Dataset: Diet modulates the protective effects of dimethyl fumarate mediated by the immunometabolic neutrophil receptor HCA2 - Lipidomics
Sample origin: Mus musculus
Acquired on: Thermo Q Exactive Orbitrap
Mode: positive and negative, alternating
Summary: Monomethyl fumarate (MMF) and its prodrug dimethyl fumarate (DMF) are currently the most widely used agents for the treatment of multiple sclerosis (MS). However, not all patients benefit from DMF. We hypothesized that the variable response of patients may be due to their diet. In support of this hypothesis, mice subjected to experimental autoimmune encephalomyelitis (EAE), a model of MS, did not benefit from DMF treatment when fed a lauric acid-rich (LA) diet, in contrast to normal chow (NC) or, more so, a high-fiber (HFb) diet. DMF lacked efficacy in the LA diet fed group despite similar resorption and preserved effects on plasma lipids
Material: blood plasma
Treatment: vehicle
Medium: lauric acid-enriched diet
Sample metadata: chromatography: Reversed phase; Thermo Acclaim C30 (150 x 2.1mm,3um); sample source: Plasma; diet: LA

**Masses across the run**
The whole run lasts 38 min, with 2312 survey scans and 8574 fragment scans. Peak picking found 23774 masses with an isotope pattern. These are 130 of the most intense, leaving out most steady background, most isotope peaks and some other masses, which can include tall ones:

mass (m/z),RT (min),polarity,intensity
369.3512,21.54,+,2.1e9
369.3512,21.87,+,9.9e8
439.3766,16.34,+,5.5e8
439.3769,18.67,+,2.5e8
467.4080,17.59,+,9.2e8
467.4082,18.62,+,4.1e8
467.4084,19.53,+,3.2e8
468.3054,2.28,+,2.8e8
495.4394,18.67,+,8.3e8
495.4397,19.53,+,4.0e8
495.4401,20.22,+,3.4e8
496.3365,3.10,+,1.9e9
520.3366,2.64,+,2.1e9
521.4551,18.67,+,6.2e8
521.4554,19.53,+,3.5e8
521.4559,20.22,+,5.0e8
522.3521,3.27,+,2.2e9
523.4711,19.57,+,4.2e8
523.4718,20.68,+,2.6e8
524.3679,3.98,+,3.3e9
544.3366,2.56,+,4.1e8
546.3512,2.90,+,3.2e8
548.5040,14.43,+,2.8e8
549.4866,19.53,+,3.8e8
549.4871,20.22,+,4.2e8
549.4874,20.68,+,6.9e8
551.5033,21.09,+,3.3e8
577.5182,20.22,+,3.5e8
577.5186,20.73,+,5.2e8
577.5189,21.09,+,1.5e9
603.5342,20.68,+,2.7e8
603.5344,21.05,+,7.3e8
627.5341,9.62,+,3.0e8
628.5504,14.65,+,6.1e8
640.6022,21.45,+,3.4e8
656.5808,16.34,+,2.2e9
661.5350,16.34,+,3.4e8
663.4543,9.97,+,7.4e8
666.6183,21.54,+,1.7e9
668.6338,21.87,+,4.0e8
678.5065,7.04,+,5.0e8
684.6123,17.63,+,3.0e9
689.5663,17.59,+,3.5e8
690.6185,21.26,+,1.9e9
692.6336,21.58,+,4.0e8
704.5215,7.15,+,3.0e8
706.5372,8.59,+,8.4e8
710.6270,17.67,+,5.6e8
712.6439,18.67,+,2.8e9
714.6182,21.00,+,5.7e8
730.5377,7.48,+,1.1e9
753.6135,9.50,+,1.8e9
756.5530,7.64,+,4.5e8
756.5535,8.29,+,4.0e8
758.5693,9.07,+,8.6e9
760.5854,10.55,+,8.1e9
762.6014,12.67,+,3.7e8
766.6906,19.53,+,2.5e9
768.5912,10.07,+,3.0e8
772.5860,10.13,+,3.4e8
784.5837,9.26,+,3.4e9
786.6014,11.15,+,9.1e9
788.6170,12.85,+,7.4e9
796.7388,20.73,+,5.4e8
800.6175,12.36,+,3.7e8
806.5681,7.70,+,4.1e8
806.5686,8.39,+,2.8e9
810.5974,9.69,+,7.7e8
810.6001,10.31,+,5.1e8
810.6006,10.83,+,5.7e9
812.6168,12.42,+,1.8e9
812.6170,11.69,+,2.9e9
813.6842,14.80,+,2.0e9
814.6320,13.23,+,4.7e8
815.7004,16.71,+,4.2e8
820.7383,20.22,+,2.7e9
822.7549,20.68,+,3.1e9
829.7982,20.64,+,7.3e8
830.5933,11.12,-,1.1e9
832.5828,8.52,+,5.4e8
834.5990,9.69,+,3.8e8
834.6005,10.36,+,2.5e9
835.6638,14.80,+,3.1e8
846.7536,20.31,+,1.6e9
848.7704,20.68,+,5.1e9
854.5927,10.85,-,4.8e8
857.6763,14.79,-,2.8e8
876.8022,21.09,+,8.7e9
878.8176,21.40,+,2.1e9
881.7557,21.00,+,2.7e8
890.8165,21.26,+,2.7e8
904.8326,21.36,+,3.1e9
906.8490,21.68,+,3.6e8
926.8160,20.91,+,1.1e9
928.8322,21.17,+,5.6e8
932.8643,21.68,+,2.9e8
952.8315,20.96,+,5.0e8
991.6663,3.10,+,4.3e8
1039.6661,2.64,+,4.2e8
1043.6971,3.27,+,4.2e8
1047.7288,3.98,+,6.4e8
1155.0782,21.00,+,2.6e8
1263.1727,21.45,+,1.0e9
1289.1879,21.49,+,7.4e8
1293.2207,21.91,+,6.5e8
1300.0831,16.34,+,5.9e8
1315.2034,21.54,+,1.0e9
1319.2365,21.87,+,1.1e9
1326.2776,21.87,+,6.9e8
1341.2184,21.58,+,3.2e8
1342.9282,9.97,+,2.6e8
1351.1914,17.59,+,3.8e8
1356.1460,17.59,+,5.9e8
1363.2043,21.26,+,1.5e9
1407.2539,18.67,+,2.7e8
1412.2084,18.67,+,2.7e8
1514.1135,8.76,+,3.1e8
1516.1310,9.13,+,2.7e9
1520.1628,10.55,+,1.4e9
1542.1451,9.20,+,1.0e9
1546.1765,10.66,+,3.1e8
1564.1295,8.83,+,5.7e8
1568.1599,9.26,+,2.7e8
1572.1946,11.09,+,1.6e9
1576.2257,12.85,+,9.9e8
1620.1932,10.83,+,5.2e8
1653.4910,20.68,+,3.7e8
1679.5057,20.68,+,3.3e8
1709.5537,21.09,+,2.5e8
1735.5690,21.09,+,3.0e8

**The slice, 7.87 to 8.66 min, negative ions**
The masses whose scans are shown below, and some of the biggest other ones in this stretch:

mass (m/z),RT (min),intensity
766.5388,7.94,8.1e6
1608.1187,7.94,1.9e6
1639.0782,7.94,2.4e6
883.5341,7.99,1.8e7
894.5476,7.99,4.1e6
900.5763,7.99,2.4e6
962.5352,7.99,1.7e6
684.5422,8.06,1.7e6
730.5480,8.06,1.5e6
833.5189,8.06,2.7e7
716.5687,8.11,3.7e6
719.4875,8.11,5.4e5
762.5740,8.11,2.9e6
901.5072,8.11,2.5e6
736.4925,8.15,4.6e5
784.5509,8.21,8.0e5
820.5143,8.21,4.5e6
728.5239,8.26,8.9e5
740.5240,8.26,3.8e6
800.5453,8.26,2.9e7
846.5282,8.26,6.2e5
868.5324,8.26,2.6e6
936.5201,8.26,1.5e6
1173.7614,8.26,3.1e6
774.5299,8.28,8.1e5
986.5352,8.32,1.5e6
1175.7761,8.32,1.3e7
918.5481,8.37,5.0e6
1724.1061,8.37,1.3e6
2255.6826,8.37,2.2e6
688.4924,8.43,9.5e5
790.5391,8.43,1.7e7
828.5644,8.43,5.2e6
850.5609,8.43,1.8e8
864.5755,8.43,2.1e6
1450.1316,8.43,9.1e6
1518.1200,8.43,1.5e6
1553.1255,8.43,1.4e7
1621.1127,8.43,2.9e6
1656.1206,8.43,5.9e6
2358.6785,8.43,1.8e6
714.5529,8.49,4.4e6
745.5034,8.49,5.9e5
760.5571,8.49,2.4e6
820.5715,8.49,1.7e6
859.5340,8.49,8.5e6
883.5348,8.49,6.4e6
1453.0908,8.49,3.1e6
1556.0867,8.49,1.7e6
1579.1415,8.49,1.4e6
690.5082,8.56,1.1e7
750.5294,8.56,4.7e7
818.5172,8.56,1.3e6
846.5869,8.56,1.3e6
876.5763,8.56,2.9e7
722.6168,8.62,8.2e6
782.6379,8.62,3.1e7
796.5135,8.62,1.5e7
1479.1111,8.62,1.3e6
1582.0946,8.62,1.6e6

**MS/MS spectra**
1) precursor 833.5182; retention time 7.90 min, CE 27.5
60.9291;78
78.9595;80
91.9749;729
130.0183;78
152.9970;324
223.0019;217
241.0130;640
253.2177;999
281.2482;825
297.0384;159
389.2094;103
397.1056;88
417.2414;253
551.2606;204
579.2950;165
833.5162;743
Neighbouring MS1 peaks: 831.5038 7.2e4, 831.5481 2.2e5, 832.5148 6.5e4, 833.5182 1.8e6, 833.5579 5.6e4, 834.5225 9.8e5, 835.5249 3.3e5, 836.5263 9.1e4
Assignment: Lipid: PI 16:1_18:1 (C43H79O13P, [M-H]-). Double-bond positions are not determined.
Annotated peaks: 78.9595: O3P- | 152.9970: C3H6O5P- | 223.0019: C6H8O7P- | 253.2177: C16H29O2- | 281.2482: C18H33O2- | 297.0384: C9H14O9P- | 389.2094: C19H34O6P- | 551.2606: C25H44O11P- | 579.2950: C27H48O11P- | 833.5162: C43H78O13P- precursor

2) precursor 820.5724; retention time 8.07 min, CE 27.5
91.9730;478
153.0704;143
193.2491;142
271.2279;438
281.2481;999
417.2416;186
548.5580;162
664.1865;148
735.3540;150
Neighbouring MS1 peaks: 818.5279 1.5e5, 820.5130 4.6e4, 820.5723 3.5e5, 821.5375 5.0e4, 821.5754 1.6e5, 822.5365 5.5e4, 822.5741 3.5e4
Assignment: Best ion formula, uncertain: C43H83NO11P-. Confidence 0.55.
Annotated peaks: 271.2279: C16H31O3- | 281.2481: C18H33O2-

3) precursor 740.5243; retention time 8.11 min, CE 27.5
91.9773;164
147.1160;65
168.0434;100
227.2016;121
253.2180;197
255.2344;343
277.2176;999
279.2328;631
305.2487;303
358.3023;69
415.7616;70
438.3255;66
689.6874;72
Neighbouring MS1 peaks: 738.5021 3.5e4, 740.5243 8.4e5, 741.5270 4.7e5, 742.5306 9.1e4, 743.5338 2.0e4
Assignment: Ion C41H75NO8P-, likely [M-H]- of C41H76NO8P; structure open. Confidence 0.97. Likely class: Glycerophospholipids.
Annotated peaks: 168.0434: C4H11NO4P- | 227.2016: C14H27O2- | 253.2180: C16H29O2- | 255.2344: C16H31O2- | 277.2176: C18H29O2- | 279.2328: C18H31O2- | 305.2487: C20H33O2- | 438.3255: C25H44NO5-
Ranked candidates for C41H76NO8P [M-H]-: CCCCCC=CCC=CCCCCCCCC(=O)OCC(COP(=O)(O)OCCN(C)C)OC(=O)CCCCCCCC=CCCCCCC: 0.13 | CCCCCC=CCC=CCCCCCCCC(=O)OC(COC(=O)CCCCCCCC=CCCCCCC)COP(=O)(O)OCCN(C)C: 0.05 | not listed: 0.82

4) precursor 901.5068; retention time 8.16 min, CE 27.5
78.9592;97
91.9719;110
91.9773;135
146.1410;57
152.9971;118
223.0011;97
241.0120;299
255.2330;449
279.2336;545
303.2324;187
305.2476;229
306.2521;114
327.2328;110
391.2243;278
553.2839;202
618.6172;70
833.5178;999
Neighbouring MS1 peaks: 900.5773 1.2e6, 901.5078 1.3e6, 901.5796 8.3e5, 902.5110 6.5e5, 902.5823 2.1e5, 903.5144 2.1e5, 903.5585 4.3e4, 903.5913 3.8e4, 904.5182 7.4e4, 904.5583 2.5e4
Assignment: This mass peaks at the same time as that of scan 1, and the two masses fit one molecule, C43H79O13P, as [M-H]- there and [M-H+HCOONa]- here. Lipid PI 34:2 (C43H79O13P, [M-H+HCOONa]-); chains and positions are not fixed. Another ion of the same compound would help confirm this. Confidence 0.93.
Annotated peaks: 78.9592: O3P- | 255.2330: C16H31O2-

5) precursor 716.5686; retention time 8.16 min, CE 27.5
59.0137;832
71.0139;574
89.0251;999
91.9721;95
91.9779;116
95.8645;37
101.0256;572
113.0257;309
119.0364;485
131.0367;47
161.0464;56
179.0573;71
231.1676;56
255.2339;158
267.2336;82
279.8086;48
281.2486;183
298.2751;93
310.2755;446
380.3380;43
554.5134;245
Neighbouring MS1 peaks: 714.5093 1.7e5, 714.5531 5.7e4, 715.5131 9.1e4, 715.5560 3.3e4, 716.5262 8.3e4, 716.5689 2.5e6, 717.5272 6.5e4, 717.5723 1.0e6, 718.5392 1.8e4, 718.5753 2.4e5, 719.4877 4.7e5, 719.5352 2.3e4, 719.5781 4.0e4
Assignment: Best ion formula, uncertain: C40H78NO9-. Confidence 0.82.
Annotated peaks: 59.0137: C2H3O2- | 71.0139: C3H3O2- | 89.0251: C3H5O3- | 101.0256: C4H5O3- | 113.0257: C5H5O3- | 119.0364: C4H7O4- | 131.0367: C5H7O4- | 161.0464: C6H9O5- | 179.0573: C6H11O6- | 255.2339: C16H31O2- | 267.2336: C17H31O2- | 281.2486: C18H33O2- | 298.2751: C18H36NO2- | 310.2755: C19H36NO2- | 554.5134: C34H68NO4-

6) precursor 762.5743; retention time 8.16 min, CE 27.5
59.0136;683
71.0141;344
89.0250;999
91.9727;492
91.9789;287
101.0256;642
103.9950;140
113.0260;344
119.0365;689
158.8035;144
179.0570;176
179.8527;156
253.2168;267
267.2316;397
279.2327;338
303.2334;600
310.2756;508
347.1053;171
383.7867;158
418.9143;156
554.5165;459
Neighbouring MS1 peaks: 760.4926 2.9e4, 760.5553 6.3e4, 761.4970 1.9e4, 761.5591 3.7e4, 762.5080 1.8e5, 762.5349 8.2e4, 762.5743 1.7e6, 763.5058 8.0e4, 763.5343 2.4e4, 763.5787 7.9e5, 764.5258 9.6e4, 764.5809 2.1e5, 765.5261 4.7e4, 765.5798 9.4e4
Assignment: Best ion formula, uncertain: C41H80NO11-. Confidence 0.69.
Annotated peaks: 59.0136: C2H3O2- | 71.0141: C3H3O2- | 89.0250: C3H5O3- | 101.0256: C4H5O3- | 113.0260: C5H5O3- | 119.0365: C4H7O4- | 179.0570: C6H11O6- | 253.2168: C16H29O2- | 267.2316: C17H31O2- | 279.2327: C18H31O2- | 303.2334: C20H31O2- | 310.2756: C19H36NO2- | 554.5165: C34H68NO4-

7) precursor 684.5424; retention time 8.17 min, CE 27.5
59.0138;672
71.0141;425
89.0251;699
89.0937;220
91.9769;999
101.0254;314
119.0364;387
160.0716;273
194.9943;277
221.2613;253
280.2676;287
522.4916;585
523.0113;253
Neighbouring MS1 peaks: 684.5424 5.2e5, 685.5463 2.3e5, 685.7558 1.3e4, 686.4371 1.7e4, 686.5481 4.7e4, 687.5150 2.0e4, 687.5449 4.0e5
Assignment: Ion formula C39H74NO8-; adduct and structure open. Confidence 0.99. Likely class: Sphingolipids.
Annotated peaks: 59.0138: C2H3O2- | 71.0141: C3H3O2- | 89.0251: C3H5O3- | 101.0254: C4H5O3- | 119.0364: C4H7O4- | 280.2676: C18H34NO- | 522.4916: C33H64NO3-

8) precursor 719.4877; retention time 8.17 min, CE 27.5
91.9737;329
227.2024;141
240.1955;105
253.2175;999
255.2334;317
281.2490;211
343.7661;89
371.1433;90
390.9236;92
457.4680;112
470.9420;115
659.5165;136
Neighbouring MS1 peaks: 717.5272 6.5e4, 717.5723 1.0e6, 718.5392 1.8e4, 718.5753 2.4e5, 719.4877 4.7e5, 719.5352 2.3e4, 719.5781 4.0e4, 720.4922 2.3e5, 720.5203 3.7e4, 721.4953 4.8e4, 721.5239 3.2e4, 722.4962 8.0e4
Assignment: Ion C38H72O10P-, likely [M-H]- of C38H73O10P; structure open. Confidence 0.96.
Annotated peaks: 227.2024: C14H27O2- | 253.2175: C16H29O2- | 255.2334: C16H31O2- | 281.2490: C18H33O2-

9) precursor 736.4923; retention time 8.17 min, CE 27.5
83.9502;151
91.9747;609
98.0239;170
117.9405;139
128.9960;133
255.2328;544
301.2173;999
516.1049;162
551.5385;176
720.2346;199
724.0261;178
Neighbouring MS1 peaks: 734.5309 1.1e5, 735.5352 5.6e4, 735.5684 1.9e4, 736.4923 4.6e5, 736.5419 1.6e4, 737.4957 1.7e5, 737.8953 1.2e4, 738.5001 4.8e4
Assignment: Ion C41H71NO8P-, likely [M-H]- of C41H72NO8P; structure open. Confidence 0.93. Likely class: Glycerophospholipids.
Annotated peaks: 98.0239: C4H4NO2- | 128.9960: CH6O5P- | 255.2328: C16H31O2- | 301.2173: C20H29O2-

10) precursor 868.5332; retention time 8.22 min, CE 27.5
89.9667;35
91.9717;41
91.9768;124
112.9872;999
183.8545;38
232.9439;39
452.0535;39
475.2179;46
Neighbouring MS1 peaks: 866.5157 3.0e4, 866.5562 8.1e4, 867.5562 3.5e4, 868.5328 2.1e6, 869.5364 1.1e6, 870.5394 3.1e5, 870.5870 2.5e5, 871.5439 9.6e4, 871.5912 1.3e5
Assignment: Ion formula C44H80NNaO12P-; adduct and structure open. Another ion of the same compound would help confirm this. Confidence 0.97.

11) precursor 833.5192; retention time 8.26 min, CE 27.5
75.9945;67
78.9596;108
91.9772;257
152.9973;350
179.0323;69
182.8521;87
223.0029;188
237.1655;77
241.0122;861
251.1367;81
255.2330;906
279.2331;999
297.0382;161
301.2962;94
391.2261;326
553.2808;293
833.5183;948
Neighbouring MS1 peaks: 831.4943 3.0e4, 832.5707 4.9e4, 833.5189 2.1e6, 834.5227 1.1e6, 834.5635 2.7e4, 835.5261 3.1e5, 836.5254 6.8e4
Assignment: Level 3: PI 16:0_18:2 | C43H79O13P | [M-H]-.
Annotated peaks: 78.9596: O3P- | 152.9973: C3H6O5P- | 237.1655: C18H21- | 241.0122: C6H10O8P- | 255.2330: C16H31O2- | 279.2331: C18H31O2- | 297.0382: C9H14O9P- | 553.2808: C25H46O11P- | 833.5183: C43H78O13P- precursor

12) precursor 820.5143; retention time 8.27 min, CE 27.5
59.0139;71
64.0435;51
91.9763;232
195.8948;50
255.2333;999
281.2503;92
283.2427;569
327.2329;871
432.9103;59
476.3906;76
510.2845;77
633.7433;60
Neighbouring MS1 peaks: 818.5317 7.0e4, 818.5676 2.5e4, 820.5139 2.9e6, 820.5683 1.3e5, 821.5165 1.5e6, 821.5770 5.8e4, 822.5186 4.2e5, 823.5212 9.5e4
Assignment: Ion C45H75NO10P-, likely [M-H]- of C45H76NO10P; structure open. Confidence 0.76. Likely class: Glycerophospholipids.
Annotated peaks: 59.0139: C2H3O2- | 255.2333: C16H31O2- | 281.2503: C18H33O2- | 283.2427: C21H31-

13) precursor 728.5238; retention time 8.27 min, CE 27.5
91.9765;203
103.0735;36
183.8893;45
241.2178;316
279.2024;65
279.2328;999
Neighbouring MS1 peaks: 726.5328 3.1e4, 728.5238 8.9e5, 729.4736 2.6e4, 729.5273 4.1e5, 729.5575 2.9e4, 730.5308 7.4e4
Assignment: Ion C40H75NO8P-, likely [M-H]- of C40H76NO8P; structure open. Confidence 0.99. Likely class: Glycerophospholipids.
Annotated peaks: 241.2178: C15H29O2- | 279.2328: C18H31O2-
Ranked candidates for C40H76NO8P [M-H]-: PE-NMe2(15:0/18:2(9Z,12Z)), CCCCCC=CCC=CCCCCCCCC(=O)OC(COC(=O)CCCCCCCCCCCCCC)COP(=O)(O)OCCN(C)C: 0.18 | PE-NMe2(18:2(9Z,12Z)/15:0), CCCCCC=CCC=CCCCCCCCC(=O)OCC(COP(=O)(O)OCCN(C)C)OC(=O)CCCCCCCCCCCCCC: 0.15 | not listed: 0.67

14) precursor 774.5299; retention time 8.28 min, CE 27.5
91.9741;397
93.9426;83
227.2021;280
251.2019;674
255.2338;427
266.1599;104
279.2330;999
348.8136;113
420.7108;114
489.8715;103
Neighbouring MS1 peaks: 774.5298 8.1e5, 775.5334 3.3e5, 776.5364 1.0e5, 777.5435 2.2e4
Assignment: Best ion formula, uncertain: C41H77NO10P-. Confidence 0.87. Likely class: Glycerophospholipids.
Annotated peaks: 227.2021: C14H27O2- | 251.2019: C16H27O2- | 255.2338: C16H31O2- | 266.1599: C11H24NO6- | 279.2330: C18H31O2-

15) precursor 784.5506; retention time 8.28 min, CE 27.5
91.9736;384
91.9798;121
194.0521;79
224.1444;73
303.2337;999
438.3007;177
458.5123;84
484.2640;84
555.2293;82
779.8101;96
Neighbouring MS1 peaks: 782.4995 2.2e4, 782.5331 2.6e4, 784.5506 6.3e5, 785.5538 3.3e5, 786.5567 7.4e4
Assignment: Tentatively the lipid PC O-34:4 (C42H78NO7P, [M+HCOO]-). Confidence 0.61.
Annotated peaks: 303.2337: C20H31O2- | 438.3007: C21H45NO6P-

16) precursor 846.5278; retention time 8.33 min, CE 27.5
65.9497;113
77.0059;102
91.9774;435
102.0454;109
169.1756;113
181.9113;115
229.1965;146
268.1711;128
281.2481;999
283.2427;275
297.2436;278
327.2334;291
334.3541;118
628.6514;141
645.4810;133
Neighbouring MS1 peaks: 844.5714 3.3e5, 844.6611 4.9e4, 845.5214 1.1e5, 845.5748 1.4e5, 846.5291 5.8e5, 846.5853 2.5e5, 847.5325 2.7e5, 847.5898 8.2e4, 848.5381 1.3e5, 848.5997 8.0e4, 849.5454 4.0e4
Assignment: Probably PC 38:8, C46H76NO8P, as [M+HCOO]-. Confidence 0.74.
Annotated peaks: 229.1965: C17H25- | 281.2481: C18H33O2- | 283.2427: C21H31- | 297.2436: C18H33O3-

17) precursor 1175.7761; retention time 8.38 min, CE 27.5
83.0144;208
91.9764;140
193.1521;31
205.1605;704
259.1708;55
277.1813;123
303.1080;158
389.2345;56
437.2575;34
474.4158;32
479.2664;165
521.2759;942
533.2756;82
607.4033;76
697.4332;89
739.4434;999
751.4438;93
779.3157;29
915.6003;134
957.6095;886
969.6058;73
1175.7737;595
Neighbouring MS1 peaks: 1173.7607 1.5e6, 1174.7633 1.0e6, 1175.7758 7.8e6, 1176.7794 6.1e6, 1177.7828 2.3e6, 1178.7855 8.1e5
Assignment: Formula C73H108O12, ion [M-H]-. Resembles Antioxidant 1010 (c1(O)c(C(C)(C)C)cc(CCC(=O)OCC(COC(=O)CCc2cc(C(C)(C)C)c(O)c(C(C)(C)C)c2)(COC(=O)CCc2cc(C(C)(C)C)c(O)c(C(C)(C)C)c2)COC(=O)CCc2cc(C(C)(C)C)c(O)c(C(C)(C)C)c2)cc1C(C)(C)C) but not peak for peak; possibly an isomer. (Carboxylic acids and derivatives).
Annotated peaks: 83.0144: C4H3O2- | 205.1605: C14H21O- | 277.1813: C17H25O3- | 389.2345: C23H33O5- | 751.4438: C44H63O10- | 915.6003: C56H83O10- | 957.6095: C58H85O11- | 1175.7737: C73H107O12- precursor

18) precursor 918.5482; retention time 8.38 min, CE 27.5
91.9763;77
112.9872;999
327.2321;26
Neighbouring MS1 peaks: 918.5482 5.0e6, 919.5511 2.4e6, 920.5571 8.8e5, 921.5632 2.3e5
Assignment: Ion formula C48H82NNaO12P-; adduct and structure open. Another ion of the same compound would help confirm this. Confidence 0.97.

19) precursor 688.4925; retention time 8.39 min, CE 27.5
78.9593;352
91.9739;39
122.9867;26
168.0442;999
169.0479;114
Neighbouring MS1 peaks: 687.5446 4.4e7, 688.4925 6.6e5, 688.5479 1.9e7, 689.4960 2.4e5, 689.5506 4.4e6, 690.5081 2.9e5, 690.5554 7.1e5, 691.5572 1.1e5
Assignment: Probably PC 29:1, C37H72NO8P, as [M-H]-. Confidence 0.79. The spectrum may be mixed.
Annotated peaks: 78.9593: O3P- | 168.0442: C4H11NO4P-

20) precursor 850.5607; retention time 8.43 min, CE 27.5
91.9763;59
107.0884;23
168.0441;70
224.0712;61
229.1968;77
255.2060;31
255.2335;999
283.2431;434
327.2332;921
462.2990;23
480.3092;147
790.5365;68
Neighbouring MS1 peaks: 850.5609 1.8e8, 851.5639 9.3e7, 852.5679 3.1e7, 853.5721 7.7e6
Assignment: PC 16:0_22:6, C46H80NO8P, [M+HCOO]-; phosphatidylcholine by its class-specific fragments.
Annotated peaks: 168.0441: C4H11NO4P- | 229.1968: C17H25- | 255.2335: C16H31O2- | 283.2431: C21H31- | 480.3092: C23H47NO7P- | 790.5365: C45H77NO8P- (loss of C2H4O2)

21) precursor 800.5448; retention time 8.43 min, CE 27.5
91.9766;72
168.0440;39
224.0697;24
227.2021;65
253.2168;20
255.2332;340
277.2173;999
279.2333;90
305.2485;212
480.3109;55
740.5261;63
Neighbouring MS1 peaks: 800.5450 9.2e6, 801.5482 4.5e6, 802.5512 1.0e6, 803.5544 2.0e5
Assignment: PC 16:0_18:3, C42H78NO8P, [M+HCOO]-; phosphatidylcholine by its class-specific fragments. Double-bond positions are not determined.
Annotated peaks: 227.2021: C14H27O2- | 255.2332: C16H31O2- | 277.2173: C18H29O2- | 279.2333: C18H31O2- | 305.2485: C20H33O2- | 480.3109: C23H47NO7P- | 740.5261: C41H75NO8P- (loss of C2H4O2)

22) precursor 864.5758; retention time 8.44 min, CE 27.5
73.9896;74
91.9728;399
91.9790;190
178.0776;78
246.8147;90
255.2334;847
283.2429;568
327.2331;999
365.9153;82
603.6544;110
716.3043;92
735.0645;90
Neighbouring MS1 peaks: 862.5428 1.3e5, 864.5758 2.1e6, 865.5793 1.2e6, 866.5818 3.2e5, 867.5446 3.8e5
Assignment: Best ion formula, uncertain: C48H83NO10P-.
Annotated peaks: 73.9896: CNO3- | 255.2334: C16H31O2- | 283.2429: C21H31-

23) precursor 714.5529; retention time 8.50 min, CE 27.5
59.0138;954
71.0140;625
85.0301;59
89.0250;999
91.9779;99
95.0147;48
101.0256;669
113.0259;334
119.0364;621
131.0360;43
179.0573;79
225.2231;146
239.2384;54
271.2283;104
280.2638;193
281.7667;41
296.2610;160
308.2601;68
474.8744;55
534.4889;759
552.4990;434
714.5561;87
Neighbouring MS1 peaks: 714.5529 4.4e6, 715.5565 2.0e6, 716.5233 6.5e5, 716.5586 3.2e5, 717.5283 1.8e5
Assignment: Ion C40H76NO9-, likely [M-H]- of C40H77NO9; structure open. Confidence 0.98. Likely class: Sphingolipids.
Annotated peaks: 59.0138: C2H3O2- | 71.0140: C3H3O2- | 85.0301: C4H5O2- | 89.0250: C3H5O3- | 95.0147: C5H3O2- | 101.0256: C4H5O3- | 113.0259: C5H5O3- | 119.0364: C4H7O4- | 131.0360: C5H7O4- | 179.0573: C6H11O6- | 225.2231: C15H29O- | 239.2384: C16H31O- | 271.2283: C16H31O3- | 280.2638: C18H34NO- | 296.2610: C18H34NO2- | 308.2601: C19H34NO2- | 534.4889: C34H64NO3- | 552.4990: C34H66NO4- | 714.5561: C40H76NO9- precursor

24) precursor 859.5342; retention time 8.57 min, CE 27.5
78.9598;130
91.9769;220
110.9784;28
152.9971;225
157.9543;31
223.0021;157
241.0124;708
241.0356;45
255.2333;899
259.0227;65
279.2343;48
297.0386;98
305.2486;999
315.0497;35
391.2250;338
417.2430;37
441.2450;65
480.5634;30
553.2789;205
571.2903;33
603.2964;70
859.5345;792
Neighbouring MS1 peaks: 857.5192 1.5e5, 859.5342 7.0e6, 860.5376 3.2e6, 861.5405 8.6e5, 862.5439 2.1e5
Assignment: Lipid: PI 16:0_20:3 (C45H81O13P, [M-H]-). Chain lengths come from the fragments; sn-positions and double-bond positions are open.
Annotated peaks: 78.9598: O3P- | 152.9971: C3H6O5P- | 223.0021: C6H8O7P- | 241.0124: C6H10O8P- | 241.0356: C10H9O7- | 255.2333: C16H31O2- | 259.0227: C6H12O9P- | 279.2343: C18H31O2- | 297.0386: C9H14O9P- | 305.2486: C20H33O2- | 391.2250: C19H36O6P- | 553.2789: C25H46O11P- | 603.2964: C29H48O11P- | 859.5345: C45H80O13P- precursor

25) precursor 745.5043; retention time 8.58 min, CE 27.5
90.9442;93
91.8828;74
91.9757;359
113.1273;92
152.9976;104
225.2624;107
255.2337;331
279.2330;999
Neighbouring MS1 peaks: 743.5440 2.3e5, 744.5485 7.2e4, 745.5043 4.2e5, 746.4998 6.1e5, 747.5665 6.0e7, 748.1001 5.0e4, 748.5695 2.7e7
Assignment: Lipid: PG 16:0_18:2 (C40H75O10P, [M-H]-).
Annotated peaks: 152.9976: C3H6O5P- | 255.2337: C16H31O2- | 279.2330: C18H31O2-

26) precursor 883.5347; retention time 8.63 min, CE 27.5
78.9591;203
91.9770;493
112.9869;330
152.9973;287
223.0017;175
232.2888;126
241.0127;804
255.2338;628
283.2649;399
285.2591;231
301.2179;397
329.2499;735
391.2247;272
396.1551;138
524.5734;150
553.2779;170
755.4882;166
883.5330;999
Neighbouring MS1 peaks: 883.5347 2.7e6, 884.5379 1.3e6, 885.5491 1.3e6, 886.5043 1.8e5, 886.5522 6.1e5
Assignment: PI 38:5, C47H81O13P, [M-H]-; phosphatidylinositol by its class-specific fragments. Sum composition; the individual chains are not resolved.
Annotated peaks: 78.9591: O3P- | 152.9973: C3H6O5P- | 223.0017: C6H8O7P- | 241.0127: C6H10O8P- | 255.2338: C16H31O2- | 283.2649: C18H35O2- | 285.2591: C21H33- | 301.2179: C20H29O2- | 329.2499: C22H33O2- | 391.2247: C19H36O6P- | 553.2779: C25H46O11P- | 755.4882: C41H72O10P- | 883.5330: C47H80O13P- precursor

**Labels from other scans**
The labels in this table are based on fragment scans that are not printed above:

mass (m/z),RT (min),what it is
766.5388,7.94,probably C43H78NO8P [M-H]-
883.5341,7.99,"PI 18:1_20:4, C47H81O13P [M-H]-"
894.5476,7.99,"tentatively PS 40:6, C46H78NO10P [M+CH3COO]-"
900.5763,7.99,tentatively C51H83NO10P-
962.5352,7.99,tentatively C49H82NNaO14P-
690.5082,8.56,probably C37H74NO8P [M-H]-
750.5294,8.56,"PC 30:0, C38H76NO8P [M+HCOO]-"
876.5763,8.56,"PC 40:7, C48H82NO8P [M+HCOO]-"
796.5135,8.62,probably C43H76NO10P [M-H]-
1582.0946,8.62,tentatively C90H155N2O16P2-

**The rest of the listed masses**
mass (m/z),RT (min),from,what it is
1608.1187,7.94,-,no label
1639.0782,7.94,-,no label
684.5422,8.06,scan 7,C39H74NO8-
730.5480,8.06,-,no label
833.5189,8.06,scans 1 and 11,"PI 16:1_18:1, C43H79O13P [M-H]-"
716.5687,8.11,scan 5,tentatively C40H78NO9-
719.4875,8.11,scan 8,probably C38H73O10P [M-H]-
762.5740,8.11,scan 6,tentatively C41H80NO11-
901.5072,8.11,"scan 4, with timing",probably [M-H+HCOONa]- of the molecule that gives 833.5189 (PI 16:1_18:1)
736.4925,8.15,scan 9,probably C41H72NO8P [M-H]-
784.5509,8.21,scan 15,"tentatively PC O-34:4, C42H78NO7P [M+HCOO]-"
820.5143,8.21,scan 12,probably C45H76NO10P [M-H]-
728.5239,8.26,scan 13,probably C40H76NO8P [M-H]-
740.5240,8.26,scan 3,probably C41H76NO8P [M-H]-
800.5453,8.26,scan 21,"PC 16:0_18:3, C42H78NO8P [M+HCOO]-"
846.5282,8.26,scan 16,"likely PC 38:8, C46H76NO8P [M+HCOO]-"
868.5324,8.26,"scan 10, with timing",probably [M+HCOO+HCOONa]- of the molecule that gives 800.5453 (PC 16:0_18:3)
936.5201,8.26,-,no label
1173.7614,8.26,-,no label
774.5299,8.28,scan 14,tentatively C41H77NO10P-
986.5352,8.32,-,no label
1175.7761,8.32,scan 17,"tentatively Antioxidant 1010 or an isomer, C73H108O12 [M-H]-, usually a lab contaminant"
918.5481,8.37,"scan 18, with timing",probably [M+HCOO+HCOONa]- of the molecule that gives 850.5609 (PC 16:0_22:6)
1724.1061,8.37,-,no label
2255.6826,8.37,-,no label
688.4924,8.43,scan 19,"likely PC 29:1, C37H72NO8P [M-H]- (the spectrum may be mixed)"
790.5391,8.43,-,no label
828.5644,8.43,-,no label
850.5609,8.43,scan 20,"PC 16:0_22:6, C46H80NO8P [M+HCOO]-"
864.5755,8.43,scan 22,tentatively C48H83NO10P-
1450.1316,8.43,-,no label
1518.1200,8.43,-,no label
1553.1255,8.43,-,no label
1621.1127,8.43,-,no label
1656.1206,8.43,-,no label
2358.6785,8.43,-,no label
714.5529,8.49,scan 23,probably C40H77NO9 [M-H]-
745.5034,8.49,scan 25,"PG 16:0_18:2 or its isomer BMP, C40H75O10P [M-H]-"
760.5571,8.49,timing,probably [M+HCOO]- of the molecule that gives 714.5529 (C40H77NO9)
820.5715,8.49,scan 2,tentatively C43H83NO11P-
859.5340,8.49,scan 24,"PI 16:0_20:3, C45H81O13P [M-H]-"
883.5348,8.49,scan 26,"PI 38:5, C47H81O13P [M-H]-"
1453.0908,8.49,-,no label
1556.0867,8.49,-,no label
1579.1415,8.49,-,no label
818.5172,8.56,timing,probably [M+HCOO+HCOONa]- of the molecule that gives 750.5294 (PC 30:0)
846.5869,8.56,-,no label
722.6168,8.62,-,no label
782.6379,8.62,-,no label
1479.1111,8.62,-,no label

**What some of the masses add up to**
- At 8.06 min, 2 masses probably come from one molecule, PI 16:1_18:1 (C43H79O13P): 833.5189 [M-H]- and 901.5072 [M-H+HCOONa]-.
- At 8.26 min, 2 masses probably come from one molecule, PC 16:0_18:3 (C42H78NO8P): 800.5453 [M+HCOO]- and 868.5324 [M+HCOO+HCOONa]-.
- At 8.43 min, 2 masses probably come from one molecule, PC 16:0_22:6 (C46H80NO8P): 850.5609 [M+HCOO]- and 918.5481 [M+HCOO+HCOONa]-.
- At 8.49 min, 2 masses probably come from one molecule, C40H77NO9: 714.5529 [M-H]- and 760.5571 [M+HCOO]-.
- At 8.56 min, 2 masses probably come from one molecule, PC 30:0 (C38H76NO8P): 750.5294 [M+HCOO]- and 818.5172 [M+HCOO+HCOONa]-.